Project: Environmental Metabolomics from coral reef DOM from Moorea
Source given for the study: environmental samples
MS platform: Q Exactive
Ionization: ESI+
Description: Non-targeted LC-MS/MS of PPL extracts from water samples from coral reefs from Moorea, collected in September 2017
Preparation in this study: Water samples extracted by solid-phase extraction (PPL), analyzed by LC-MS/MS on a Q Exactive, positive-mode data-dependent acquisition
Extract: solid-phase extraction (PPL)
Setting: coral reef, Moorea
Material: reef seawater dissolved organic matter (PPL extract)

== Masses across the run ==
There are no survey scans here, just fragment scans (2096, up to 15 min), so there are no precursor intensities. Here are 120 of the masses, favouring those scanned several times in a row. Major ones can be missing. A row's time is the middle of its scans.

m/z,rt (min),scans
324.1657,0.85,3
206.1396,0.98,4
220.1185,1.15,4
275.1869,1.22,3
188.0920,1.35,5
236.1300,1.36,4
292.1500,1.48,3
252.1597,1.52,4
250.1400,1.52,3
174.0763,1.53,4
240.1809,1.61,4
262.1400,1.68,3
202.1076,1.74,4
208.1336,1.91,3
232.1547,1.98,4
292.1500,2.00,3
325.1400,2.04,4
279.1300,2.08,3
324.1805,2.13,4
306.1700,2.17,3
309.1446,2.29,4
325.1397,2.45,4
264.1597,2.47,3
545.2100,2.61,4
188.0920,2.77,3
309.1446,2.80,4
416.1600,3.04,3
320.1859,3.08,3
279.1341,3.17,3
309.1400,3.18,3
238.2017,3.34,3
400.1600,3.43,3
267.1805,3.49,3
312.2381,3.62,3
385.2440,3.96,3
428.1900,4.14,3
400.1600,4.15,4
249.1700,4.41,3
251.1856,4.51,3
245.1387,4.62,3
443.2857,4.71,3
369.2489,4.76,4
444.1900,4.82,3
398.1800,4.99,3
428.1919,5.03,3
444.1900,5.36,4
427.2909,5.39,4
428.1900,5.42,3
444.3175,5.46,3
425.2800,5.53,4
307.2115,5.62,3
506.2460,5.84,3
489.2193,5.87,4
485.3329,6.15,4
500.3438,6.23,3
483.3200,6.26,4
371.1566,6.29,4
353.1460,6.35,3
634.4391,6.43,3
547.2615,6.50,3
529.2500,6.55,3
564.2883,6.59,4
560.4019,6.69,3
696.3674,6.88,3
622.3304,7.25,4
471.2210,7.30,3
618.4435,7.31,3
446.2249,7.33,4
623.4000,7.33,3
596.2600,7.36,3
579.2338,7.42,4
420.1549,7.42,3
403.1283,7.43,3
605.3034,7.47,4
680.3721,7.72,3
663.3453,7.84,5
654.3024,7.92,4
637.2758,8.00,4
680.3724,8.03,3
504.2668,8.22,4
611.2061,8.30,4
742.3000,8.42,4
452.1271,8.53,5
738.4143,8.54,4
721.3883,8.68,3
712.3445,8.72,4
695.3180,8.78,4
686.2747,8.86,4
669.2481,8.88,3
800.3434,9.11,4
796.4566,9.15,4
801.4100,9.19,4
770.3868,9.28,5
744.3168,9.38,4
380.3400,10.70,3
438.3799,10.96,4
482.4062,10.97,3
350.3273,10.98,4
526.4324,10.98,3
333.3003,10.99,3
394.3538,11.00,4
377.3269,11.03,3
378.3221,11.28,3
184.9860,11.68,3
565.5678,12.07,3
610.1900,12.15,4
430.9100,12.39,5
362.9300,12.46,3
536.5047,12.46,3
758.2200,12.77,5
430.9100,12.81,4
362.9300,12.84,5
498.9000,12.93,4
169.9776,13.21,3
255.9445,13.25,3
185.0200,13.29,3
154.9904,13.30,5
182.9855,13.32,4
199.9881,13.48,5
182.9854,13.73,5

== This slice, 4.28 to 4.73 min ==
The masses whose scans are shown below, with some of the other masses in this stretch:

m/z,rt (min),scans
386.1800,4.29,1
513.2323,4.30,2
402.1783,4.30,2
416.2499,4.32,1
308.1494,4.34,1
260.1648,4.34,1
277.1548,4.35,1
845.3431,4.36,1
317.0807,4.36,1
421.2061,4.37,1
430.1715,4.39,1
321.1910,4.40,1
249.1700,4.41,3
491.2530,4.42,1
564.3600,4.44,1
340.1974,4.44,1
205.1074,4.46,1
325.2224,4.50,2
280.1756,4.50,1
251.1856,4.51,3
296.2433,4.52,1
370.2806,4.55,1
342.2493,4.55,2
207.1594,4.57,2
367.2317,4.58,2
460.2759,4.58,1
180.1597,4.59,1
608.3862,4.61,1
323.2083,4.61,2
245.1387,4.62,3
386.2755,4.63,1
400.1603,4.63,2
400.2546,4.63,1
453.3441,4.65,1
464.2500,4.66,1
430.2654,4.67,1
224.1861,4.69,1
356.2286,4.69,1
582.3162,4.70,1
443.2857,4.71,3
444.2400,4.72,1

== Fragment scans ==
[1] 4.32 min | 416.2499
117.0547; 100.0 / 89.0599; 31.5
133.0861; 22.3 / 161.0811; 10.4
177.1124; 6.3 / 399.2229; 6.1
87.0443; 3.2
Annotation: [M+NH4]+ of C17H34O10; a weak lead is COC(=O)COCCOCCOCCOCCOCCOCCOCCO or something close to it.
Peak assignments: 89.0599 = C4H9O2+ | 117.0547 = C5H9O3+ | 133.0861 = C6H13O3+ | 161.0811 = C7H13O4+ | 177.1124 = C8H17O4+ | 399.2229 = C17H35O10+ (NH3 lost)
Candidates for C17H34O10 [M+NH4]+, with the chance of each: 0.38 COC(=O)COCCOCCOCCOCCOCCOCCOCCO | 0.62 none of these

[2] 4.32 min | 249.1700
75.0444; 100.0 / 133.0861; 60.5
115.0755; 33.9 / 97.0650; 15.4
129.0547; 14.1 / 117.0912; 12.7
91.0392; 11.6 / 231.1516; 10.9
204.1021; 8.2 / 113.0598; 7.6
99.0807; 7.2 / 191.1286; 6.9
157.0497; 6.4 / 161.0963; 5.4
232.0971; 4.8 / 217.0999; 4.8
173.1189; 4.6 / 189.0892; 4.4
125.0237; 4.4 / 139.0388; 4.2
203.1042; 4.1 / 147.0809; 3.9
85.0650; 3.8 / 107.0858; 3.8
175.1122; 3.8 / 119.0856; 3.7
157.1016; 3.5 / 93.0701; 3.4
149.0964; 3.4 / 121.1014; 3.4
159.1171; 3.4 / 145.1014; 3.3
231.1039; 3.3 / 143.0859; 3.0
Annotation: Formula candidates: C12H25O5+ 0.75. The first would be C12H24O5 as [M+H]+. Assuming C12H25O5+: assigned ions: 191.1286 C9H19O4+, 161.0963 C11H13O+, 133.0861 C6H13O3+, 129.0547 C6H9O3+, 117.0912 C6H13O2+, 115.0755 C6H11O2+, 113.0598 C6H9O2+, 99.0807 C6H11O+, 97.0650 C6H9O+, 91.0392 C3H7O3+, 75.0444 C3H7O2+.

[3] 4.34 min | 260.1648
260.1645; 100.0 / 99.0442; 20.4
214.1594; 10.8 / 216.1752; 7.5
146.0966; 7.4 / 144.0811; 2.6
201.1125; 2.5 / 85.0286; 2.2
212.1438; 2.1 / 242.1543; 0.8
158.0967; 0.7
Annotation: The ion is C16H22NO2+.
Peak assignments: 85.0286 = C4H5O2+ | 99.0442 = C5H7O2+ | 144.0811 = C10H10N+ | 146.0966 = C10H12N+ | 212.1438 = C15H18N+ (CH4O2 lost) | 214.1594 = C15H20N+ (CH2O2 lost) | 216.1752 = C15H22N+ (CO2 lost) | 260.1645 = C16H22NO2+ (precursor)

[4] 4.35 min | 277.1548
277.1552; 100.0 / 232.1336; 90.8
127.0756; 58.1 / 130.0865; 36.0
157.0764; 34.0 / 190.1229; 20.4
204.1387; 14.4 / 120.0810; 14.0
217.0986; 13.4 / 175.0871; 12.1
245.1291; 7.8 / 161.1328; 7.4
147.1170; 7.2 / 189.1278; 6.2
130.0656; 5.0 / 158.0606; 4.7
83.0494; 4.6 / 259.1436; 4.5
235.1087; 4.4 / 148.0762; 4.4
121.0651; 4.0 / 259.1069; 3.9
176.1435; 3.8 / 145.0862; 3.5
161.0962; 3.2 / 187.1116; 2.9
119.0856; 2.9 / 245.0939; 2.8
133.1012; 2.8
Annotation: Tentative composition C15H21N2O3+.
Peak assignments: 83.0494 = C5H7O+ | 120.0810 = C8H10N+ | 121.0651 = C8H9O+ | 127.0756 = C7H11O2+ | 130.0656 = C9H8N+ | 130.0865 = C6H12NO2+ | 147.1170 = C11H15+ | 148.0762 = C9H10NO+ | 157.0764 = C10H9N2+ | 158.0606 = C10H8NO+ | 161.1328 = C12H17+ | 175.0871 = C10H11N2O+ | 176.1435 = C12H18N+ | 189.1278 = C13H17O+ (C2H4N2O2 lost) | 190.1229 = C12H16NO+ (C3H5NO2 lost) | 204.1387 = C13H18NO+ (C2H3NO2 lost) | 217.0986 = C12H13N2O2+ (C3H8O lost) | 232.1336 = C14H18NO2+ (CH3NO lost) | 235.1087 = C12H15N2O3+ (C3H6 lost) | 245.1291 = C14H17N2O2+ (CH4O lost) | 259.1436 = C15H19N2O2+ (H2O lost) | 277.1552 = C15H21N2O3+ (precursor)

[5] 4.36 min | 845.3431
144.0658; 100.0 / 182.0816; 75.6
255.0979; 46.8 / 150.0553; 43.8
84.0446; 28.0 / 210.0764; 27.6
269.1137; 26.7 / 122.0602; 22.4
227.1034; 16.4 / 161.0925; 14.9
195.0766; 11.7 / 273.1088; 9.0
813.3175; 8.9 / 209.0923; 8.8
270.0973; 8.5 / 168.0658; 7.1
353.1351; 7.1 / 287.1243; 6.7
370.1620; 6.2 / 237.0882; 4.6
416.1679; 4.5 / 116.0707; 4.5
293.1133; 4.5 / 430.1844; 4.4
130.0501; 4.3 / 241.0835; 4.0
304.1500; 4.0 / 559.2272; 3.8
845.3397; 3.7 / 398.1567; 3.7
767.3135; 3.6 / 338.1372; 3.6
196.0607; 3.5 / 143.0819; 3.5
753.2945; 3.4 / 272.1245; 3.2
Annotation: Fragments with one fitting formula: 168.0658 C8H10NO3+, 161.0925 C6H13N2O3+, 144.0658 C6H10NO3+, 122.0602 C7H8NO+, 84.0446 C4H6NO+. Possible markers: 84.0446 (glutamate or glutamine fragment).

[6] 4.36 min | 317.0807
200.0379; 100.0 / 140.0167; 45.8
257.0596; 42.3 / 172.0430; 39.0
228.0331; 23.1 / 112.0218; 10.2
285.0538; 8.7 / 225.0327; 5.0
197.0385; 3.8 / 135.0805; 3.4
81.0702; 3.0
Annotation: C12H17N2O6S+; most likely C12H16N2O6S as [M+H]+. No structure assigned. Class: Carboxylic acids and derivatives.
Peak assignments: 112.0218 = C5H6NS+ | 140.0167 = C6H6NOS+ | 172.0430 = C7H10NO2S+ | 200.0379 = C8H10NO3S+ | 225.0327 = C9H9N2O3S+ (C3H8O3 lost) | 228.0331 = C9H10NO4S+ (C3H7NO2 lost) | 257.0596 = C10H13N2O4S+ (C2H4O2 lost) | 285.0538 = C11H13N2O5S+ (CH4O lost)
Candidates for C12H16N2O6S [M+H]+, with the chance of each: 0.11 COC(=O)CNC(=O)C1CSC2(C(=O)OC)CCC(=O)N12 (in silico) | 0.89 none of these

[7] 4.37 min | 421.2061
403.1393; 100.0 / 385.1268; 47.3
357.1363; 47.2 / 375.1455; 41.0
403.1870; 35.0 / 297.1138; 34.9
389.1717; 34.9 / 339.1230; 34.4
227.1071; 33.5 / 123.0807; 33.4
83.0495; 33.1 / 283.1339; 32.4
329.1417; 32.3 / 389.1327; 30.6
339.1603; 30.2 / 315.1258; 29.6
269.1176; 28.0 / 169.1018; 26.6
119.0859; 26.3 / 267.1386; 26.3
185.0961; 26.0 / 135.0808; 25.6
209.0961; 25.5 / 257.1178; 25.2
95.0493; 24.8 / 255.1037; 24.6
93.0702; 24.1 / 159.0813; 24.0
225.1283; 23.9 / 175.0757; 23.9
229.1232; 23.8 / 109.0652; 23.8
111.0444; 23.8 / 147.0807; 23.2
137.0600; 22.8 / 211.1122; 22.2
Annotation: Appears at about the same time as scan 1, and the two masses fit one molecule, C17H34O10, as [M+NH4]+ there and [M+Na]+ here. That would make the ion C17H34NaO10+.

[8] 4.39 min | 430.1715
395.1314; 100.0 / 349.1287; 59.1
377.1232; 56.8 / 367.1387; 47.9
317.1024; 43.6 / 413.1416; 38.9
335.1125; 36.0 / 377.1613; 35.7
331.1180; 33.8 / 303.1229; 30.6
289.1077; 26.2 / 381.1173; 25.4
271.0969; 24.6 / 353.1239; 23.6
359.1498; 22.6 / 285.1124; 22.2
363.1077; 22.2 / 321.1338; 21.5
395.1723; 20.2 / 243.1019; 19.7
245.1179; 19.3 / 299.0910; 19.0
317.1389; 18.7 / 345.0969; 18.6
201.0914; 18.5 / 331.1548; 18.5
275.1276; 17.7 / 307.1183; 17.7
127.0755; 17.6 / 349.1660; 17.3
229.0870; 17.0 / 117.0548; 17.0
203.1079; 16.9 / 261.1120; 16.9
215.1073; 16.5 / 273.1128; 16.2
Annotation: C19H28NO10+; most likely C19H24O10 as [M+NH4]+. No structure assigned.
Peak assignments: 117.0548 = C5H9O3+ | 127.0755 = C7H11O2+ | 201.0914 = C13H13O2+ | 203.1079 = C13H15O2+ | 215.1073 = C14H15O2+ | 229.0870 = C14H13O3+ | 245.1179 = C15H17O3+ | 261.1120 = C15H17O4+ | 271.0969 = C16H15O4+ | 273.1128 = C16H17O4+ | 275.1276 = C16H19O4+ | 285.1124 = C17H17O4+ | 289.1077 = C16H17O5+ | 299.0910 = C17H15O5+ | 303.1229 = C17H19O5+ | 307.1183 = C16H19O6+ | 317.1024 = C17H17O6+ | 317.1389 = C18H21O5+ | 321.1338 = C17H21O6+ | 331.1180 = C18H19O6+ | 335.1125 = C17H19O7+ | 345.0969 = C18H17O7+ | 349.1287 = C18H21O7+ | 353.1239 = C17H21O8+ (C2H7NO2 lost) | 363.1077 = C18H19O8+ | 367.1387 = C18H23O8+ (CH5NO2 lost) | 377.1232 = C19H21O8+ (2 H2O + NH3 lost)

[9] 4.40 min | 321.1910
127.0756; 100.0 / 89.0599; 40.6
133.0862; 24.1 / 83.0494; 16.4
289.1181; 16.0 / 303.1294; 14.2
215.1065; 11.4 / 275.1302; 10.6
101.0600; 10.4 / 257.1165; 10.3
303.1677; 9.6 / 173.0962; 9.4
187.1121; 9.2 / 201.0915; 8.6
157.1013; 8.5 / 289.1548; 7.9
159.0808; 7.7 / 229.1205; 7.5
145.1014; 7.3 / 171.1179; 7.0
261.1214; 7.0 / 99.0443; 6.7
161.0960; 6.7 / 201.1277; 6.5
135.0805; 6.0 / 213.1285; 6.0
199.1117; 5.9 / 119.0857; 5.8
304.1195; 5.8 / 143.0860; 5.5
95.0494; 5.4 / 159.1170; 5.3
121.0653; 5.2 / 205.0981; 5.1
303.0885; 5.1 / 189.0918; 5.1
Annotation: Fragments with one fitting formula: 133.0862 C6H13O3+, 127.0756 C7H11O2+, 121.0653 C8H9O+, 119.0857 C9H11+, 101.0600 C5H9O2+, 99.0443 C5H7O2+, 95.0494 C6H7O+, 89.0599 C4H9O2+, 83.0494 C5H7O+. Possible markers: 133.0862 (polyethylene glycol unit), 89.0599 (polyethylene glycol unit). Formula candidates: C15H29O7+ 0.19.

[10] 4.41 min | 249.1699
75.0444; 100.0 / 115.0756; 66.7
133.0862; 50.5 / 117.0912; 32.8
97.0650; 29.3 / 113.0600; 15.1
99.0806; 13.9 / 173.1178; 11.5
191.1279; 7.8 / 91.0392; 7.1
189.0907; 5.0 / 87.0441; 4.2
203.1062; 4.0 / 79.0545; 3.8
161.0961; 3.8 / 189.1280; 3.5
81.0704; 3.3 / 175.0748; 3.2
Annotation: The ion is C12H25O5+.
Peak assignments: 75.0444 = C3H7O2+ | 87.0441 = C4H7O2+ | 91.0392 = C3H7O3+ | 97.0650 = C6H9O+ | 99.0806 = C6H11O+ | 113.0600 = C6H9O2+ | 115.0756 = C6H11O2+ | 117.0912 = C6H13O2+ | 133.0862 = C6H13O3+ | 173.1178 = C9H17O3+ (C3H8O2 lost) | 191.1279 = C9H19O4+ (C3H6O lost)

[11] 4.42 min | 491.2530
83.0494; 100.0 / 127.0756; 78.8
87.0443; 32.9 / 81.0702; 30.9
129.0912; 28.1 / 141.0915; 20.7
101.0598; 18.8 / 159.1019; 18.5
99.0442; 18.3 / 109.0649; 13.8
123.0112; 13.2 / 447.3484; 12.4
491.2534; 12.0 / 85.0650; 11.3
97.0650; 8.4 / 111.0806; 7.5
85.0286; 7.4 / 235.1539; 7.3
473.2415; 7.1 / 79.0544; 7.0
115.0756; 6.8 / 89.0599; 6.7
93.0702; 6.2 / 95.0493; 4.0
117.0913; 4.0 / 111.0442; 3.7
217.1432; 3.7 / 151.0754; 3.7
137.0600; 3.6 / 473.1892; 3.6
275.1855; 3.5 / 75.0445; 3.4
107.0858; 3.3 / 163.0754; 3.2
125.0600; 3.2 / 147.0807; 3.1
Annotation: Fragments with one fitting formula: 159.1019 C8H15O3+, 141.0915 C8H13O2+, 129.0912 C7H13O2+, 127.0756 C7H11O2+, 115.0756 C6H11O2+, 111.0806 C7H11O+, 109.0649 C7H9O+, 101.0598 C5H9O2+, 99.0442 C5H7O2+, 97.0650 C6H9O+, 93.0702 C7H9+, 89.0599 C4H9O2+, 87.0443 C4H7O2+, 85.0650 C5H9O+, 85.0286 C4H5O2+, 83.0494 C5H7O+, 81.0702 C6H9+, 79.0544 C6H7+. Formula candidates: C20H43O11S+ 0.17.

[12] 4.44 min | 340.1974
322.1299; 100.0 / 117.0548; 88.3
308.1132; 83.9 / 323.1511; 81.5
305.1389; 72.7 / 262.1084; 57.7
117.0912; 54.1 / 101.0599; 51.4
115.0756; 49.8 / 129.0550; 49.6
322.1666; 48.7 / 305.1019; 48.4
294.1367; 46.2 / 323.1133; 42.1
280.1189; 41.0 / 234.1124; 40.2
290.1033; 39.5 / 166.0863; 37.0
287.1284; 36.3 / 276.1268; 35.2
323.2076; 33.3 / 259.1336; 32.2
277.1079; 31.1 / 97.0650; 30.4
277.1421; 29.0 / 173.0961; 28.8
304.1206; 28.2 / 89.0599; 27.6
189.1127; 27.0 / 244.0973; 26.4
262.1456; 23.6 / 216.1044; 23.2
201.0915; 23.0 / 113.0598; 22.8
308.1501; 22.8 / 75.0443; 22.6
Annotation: Tentative composition C14H30NO8+. A better scan would help confirm this. Some main peaks are unassigned, so the spectrum may be mixed.

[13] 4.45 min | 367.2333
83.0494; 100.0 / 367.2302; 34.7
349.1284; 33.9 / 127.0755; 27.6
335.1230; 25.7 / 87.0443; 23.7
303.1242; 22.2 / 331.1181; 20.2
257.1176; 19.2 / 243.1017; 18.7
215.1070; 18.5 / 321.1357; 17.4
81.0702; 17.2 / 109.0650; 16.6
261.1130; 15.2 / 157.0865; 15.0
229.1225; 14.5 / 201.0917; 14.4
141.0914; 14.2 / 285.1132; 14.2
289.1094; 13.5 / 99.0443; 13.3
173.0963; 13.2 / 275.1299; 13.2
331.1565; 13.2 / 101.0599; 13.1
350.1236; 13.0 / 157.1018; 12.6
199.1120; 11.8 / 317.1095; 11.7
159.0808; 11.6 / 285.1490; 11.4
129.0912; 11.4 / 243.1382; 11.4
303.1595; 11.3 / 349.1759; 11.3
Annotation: Tentative composition C17H35O8+. A better scan would help confirm this.

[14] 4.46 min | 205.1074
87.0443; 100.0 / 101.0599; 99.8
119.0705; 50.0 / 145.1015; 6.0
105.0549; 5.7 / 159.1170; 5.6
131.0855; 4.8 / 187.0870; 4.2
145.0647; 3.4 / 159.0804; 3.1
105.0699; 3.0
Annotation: C9H17O5+; most likely C9H16O5 as [M+H]+. No structure assigned.
Peak assignments: 87.0443 = C4H7O2+ | 101.0599 = C5H9O2+ | 105.0549 = C4H9O3+ | 119.0705 = C5H11O3+ (C4H6O2 lost)

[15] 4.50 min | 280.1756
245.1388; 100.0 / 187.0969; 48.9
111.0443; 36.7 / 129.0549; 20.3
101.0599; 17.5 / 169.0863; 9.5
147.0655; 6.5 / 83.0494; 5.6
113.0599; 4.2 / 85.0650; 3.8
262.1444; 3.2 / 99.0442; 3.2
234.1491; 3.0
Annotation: [M+NH4]+ of C12H22O6; a weak lead is bis(2-hydroxypropyl) hexanedioate, CC(O)COC(=O)CCCCC(=O)OCC(C)O or something close to it.
Peak assignments: 83.0494 = C5H7O+ | 101.0599 = C5H9O2+ | 111.0443 = C6H7O2+ | 113.0599 = C6H9O2+ | 129.0549 = C6H9O3+ | 147.0655 = C6H11O4+ | 169.0863 = C9H13O3+ | 187.0969 = C9H15O4+ | 245.1388 = C12H21O5+ (H2O + NH3 lost)
Candidates for C12H22O6 [M+NH4]+, with the chance of each: 0.39 bis(2-hydroxypropyl) hexanedioate, CC(O)COC(=O)CCCCC(=O)OCC(C)O | 0.07 bis(1-hydroxypropan-2-yl) hexanedioate, CC(CO)OC(=O)CCCCC(=O)OC(C)CO | 0.04 bis(3-hydroxypropyl) hexanedioate, O=C(CCCCC(=O)OCCCO)OCCCO | 0.50 none of these

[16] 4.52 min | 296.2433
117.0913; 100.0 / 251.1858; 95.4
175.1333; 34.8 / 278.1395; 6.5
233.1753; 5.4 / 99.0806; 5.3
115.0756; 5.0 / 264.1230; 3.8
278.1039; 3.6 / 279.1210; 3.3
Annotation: Tentatively CCOCC(C)OCC(C)OCC(C)OCC(C)O (C14H30O5, [M+NH4]+).
Peak assignments: 99.0806 = C6H11O+ | 115.0756 = C6H11O2+ | 117.0913 = C6H13O2+ | 233.1753 = C12H25O4+ | 251.1858 = C12H27O5+ (C2H7N lost)
Candidates for C14H30O5 [M+NH4]+, with the chance of each: 0.61 CCOCC(C)OCC(C)OCC(C)OCC(C)O | 0.06 2-[2-[2-(2-ethoxypropoxy)propoxy]propoxy]propan-1-ol, CCOC(C)COC(C)COC(C)COC(C)CO | 0.33 none of these

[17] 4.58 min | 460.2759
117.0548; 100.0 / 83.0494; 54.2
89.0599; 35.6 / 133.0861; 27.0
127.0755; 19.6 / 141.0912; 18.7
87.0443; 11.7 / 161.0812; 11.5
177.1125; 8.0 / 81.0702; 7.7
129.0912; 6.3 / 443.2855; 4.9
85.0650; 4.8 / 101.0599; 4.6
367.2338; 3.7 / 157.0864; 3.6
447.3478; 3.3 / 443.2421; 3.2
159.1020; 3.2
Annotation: Tentatively COC(=O)COCCOCCOCCOCCOCCOCCOCCOCCO (C19H38O11, [M+NH4]+). Class: Carboxylic acids and derivatives.
Peak assignments: 81.0702 = C6H9+ | 83.0494 = C5H7O+ | 85.0650 = C5H9O+ | 87.0443 = C4H7O2+ | 89.0599 = C4H9O2+ | 101.0599 = C5H9O2+ | 117.0548 = C5H9O3+ | 127.0755 = C7H11O2+ | 129.0912 = C7H13O2+ | 133.0861 = C6H13O3+ | 141.0912 = C8H13O2+ | 161.0812 = C7H13O4+ | 177.1125 = C8H17O4+
Candidates for C19H38O11 [M+NH4]+, with the chance of each: 0.68 COC(=O)COCCOCCOCCOCCOCCOCCOCCOCCO | 0.05 O=C(O)CCOCCOCCOCCOCCOCCOCCOCCOCCO | 0.27 none of these

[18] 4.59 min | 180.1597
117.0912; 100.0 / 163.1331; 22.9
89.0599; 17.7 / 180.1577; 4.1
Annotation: Tentatively Diethylene glycol diethyl ether, CCOCCOCCOCC (C8H18O3, [M+NH4]+).
Peak assignments: 89.0599 = C4H9O2+ | 117.0912 = C6H13O2+ | 163.1331 = C8H19O3+ (NH3 lost) | 180.1577 = C8H22NO3+ (precursor)
Candidates for C8H18O3 [M+NH4]+, with the chance of each: 0.54 Diethylene glycol diethyl ether, CCOCCOCCOCC | 0.11 2,2-diethoxy-1-methoxypropane, CCOC(C)(COC)OCC | 0.03 1,1,2-triethoxyethane, CCOCC(OCC)OCC | 0.03 1,1-diethoxy-2-methoxypropane, CCOC(OCC)C(C)OC | 0.29 none of these

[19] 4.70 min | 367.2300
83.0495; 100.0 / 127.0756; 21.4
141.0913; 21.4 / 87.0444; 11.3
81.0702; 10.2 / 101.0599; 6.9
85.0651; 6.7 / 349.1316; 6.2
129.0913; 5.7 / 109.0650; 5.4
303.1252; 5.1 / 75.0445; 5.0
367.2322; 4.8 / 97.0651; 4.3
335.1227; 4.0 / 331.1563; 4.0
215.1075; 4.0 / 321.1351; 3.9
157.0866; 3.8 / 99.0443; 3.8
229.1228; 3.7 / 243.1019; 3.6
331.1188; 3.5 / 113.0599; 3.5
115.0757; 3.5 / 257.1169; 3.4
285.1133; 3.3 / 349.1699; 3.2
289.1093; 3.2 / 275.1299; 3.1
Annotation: Fragments with one fitting formula: 141.0913 C8H13O2+, 129.0913 C7H13O2+, 127.0756 C7H11O2+, 109.0650 C7H9O+, 101.0599 C5H9O2+, 87.0444 C4H7O2+, 85.0651 C5H9O+, 83.0495 C5H7O+, 81.0702 C6H9+, 75.0445 C3H7O2+. Formula candidates: C21H35O3S+ 0.09.

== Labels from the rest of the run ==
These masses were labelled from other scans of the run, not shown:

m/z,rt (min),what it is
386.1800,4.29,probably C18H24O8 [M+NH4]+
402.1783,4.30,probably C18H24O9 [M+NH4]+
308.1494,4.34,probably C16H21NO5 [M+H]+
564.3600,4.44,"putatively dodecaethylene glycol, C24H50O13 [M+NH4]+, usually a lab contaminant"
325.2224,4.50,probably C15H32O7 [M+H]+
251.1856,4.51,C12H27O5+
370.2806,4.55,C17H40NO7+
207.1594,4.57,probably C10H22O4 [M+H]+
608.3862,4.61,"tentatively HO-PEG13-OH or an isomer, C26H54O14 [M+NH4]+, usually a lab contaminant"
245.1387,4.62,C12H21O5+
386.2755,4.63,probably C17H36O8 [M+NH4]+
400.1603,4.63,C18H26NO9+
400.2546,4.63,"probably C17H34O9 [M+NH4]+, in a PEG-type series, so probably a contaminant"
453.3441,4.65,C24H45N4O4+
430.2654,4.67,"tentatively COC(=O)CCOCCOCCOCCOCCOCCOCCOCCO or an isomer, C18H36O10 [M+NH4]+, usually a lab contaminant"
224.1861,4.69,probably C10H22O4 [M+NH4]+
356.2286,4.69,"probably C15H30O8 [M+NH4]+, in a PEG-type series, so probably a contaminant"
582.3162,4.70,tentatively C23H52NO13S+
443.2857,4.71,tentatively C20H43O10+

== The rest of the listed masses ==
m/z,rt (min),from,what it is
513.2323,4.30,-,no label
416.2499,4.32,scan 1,"tentatively COC(=O)COCCOCCOCCOCCOCCOCCOCCO or an isomer, C17H34O10 [M+NH4]+, usually a lab contaminant"
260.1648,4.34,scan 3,C16H22NO2+
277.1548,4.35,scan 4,tentatively C15H21N2O3+
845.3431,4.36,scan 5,no label
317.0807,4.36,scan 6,probably C12H16N2O6S [M+H]+
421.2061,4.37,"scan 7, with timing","probably [M+Na]+ of the molecule that gives 416.2499 (tentatively COC(=O)COCCOCCOCCOCCOCCOCCOCCO or an isomer), usually a lab contaminant"
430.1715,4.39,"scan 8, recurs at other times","probably C19H24O10 [M+NH4]+ (perhaps background, or a peak's tail)"
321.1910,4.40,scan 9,no label
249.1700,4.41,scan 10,C12H25O5+
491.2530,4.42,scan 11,no label
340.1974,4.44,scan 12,tentatively C14H30NO8+ (the spectrum may be mixed)
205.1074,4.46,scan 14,probably C9H16O5 [M+H]+
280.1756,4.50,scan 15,"tentatively bis(2-hydroxypropyl) hexanedioate or an isomer, C12H22O6 [M+NH4]+, usually a lab contaminant"
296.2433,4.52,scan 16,"tentatively CCOCC(C)OCC(C)OCC(C)OCC(C)O, C14H30O5 [M+NH4]+, usually a lab contaminant"
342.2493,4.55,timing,probably [M+NH4]+ of the molecule that gives 325.2224 (C15H32O7)
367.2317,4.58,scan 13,tentatively C17H35O8+
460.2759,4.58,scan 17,"tentatively COC(=O)COCCOCCOCCOCCOCCOCCOCCOCCO, C19H38O11 [M+NH4]+, usually a lab contaminant"
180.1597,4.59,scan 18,"tentatively Diethylene glycol diethyl ether, C8H18O3 [M+NH4]+, usually a lab contaminant"
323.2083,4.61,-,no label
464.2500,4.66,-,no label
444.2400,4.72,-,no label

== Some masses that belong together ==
- At 4.32 min, 2 masses probably come from one molecule, tentatively COC(=O)COCCOCCOCCOCCOCCOCCOCCO or an isomer (C17H34O10), usually a lab contaminant: 416.2499 [M+NH4]+ and 421.2061 [M+Na]+.
- At 4.50 min, 2 masses probably come from one molecule, C15H32O7: 325.2224 [M+H]+ and 342.2493 [M+NH4]+.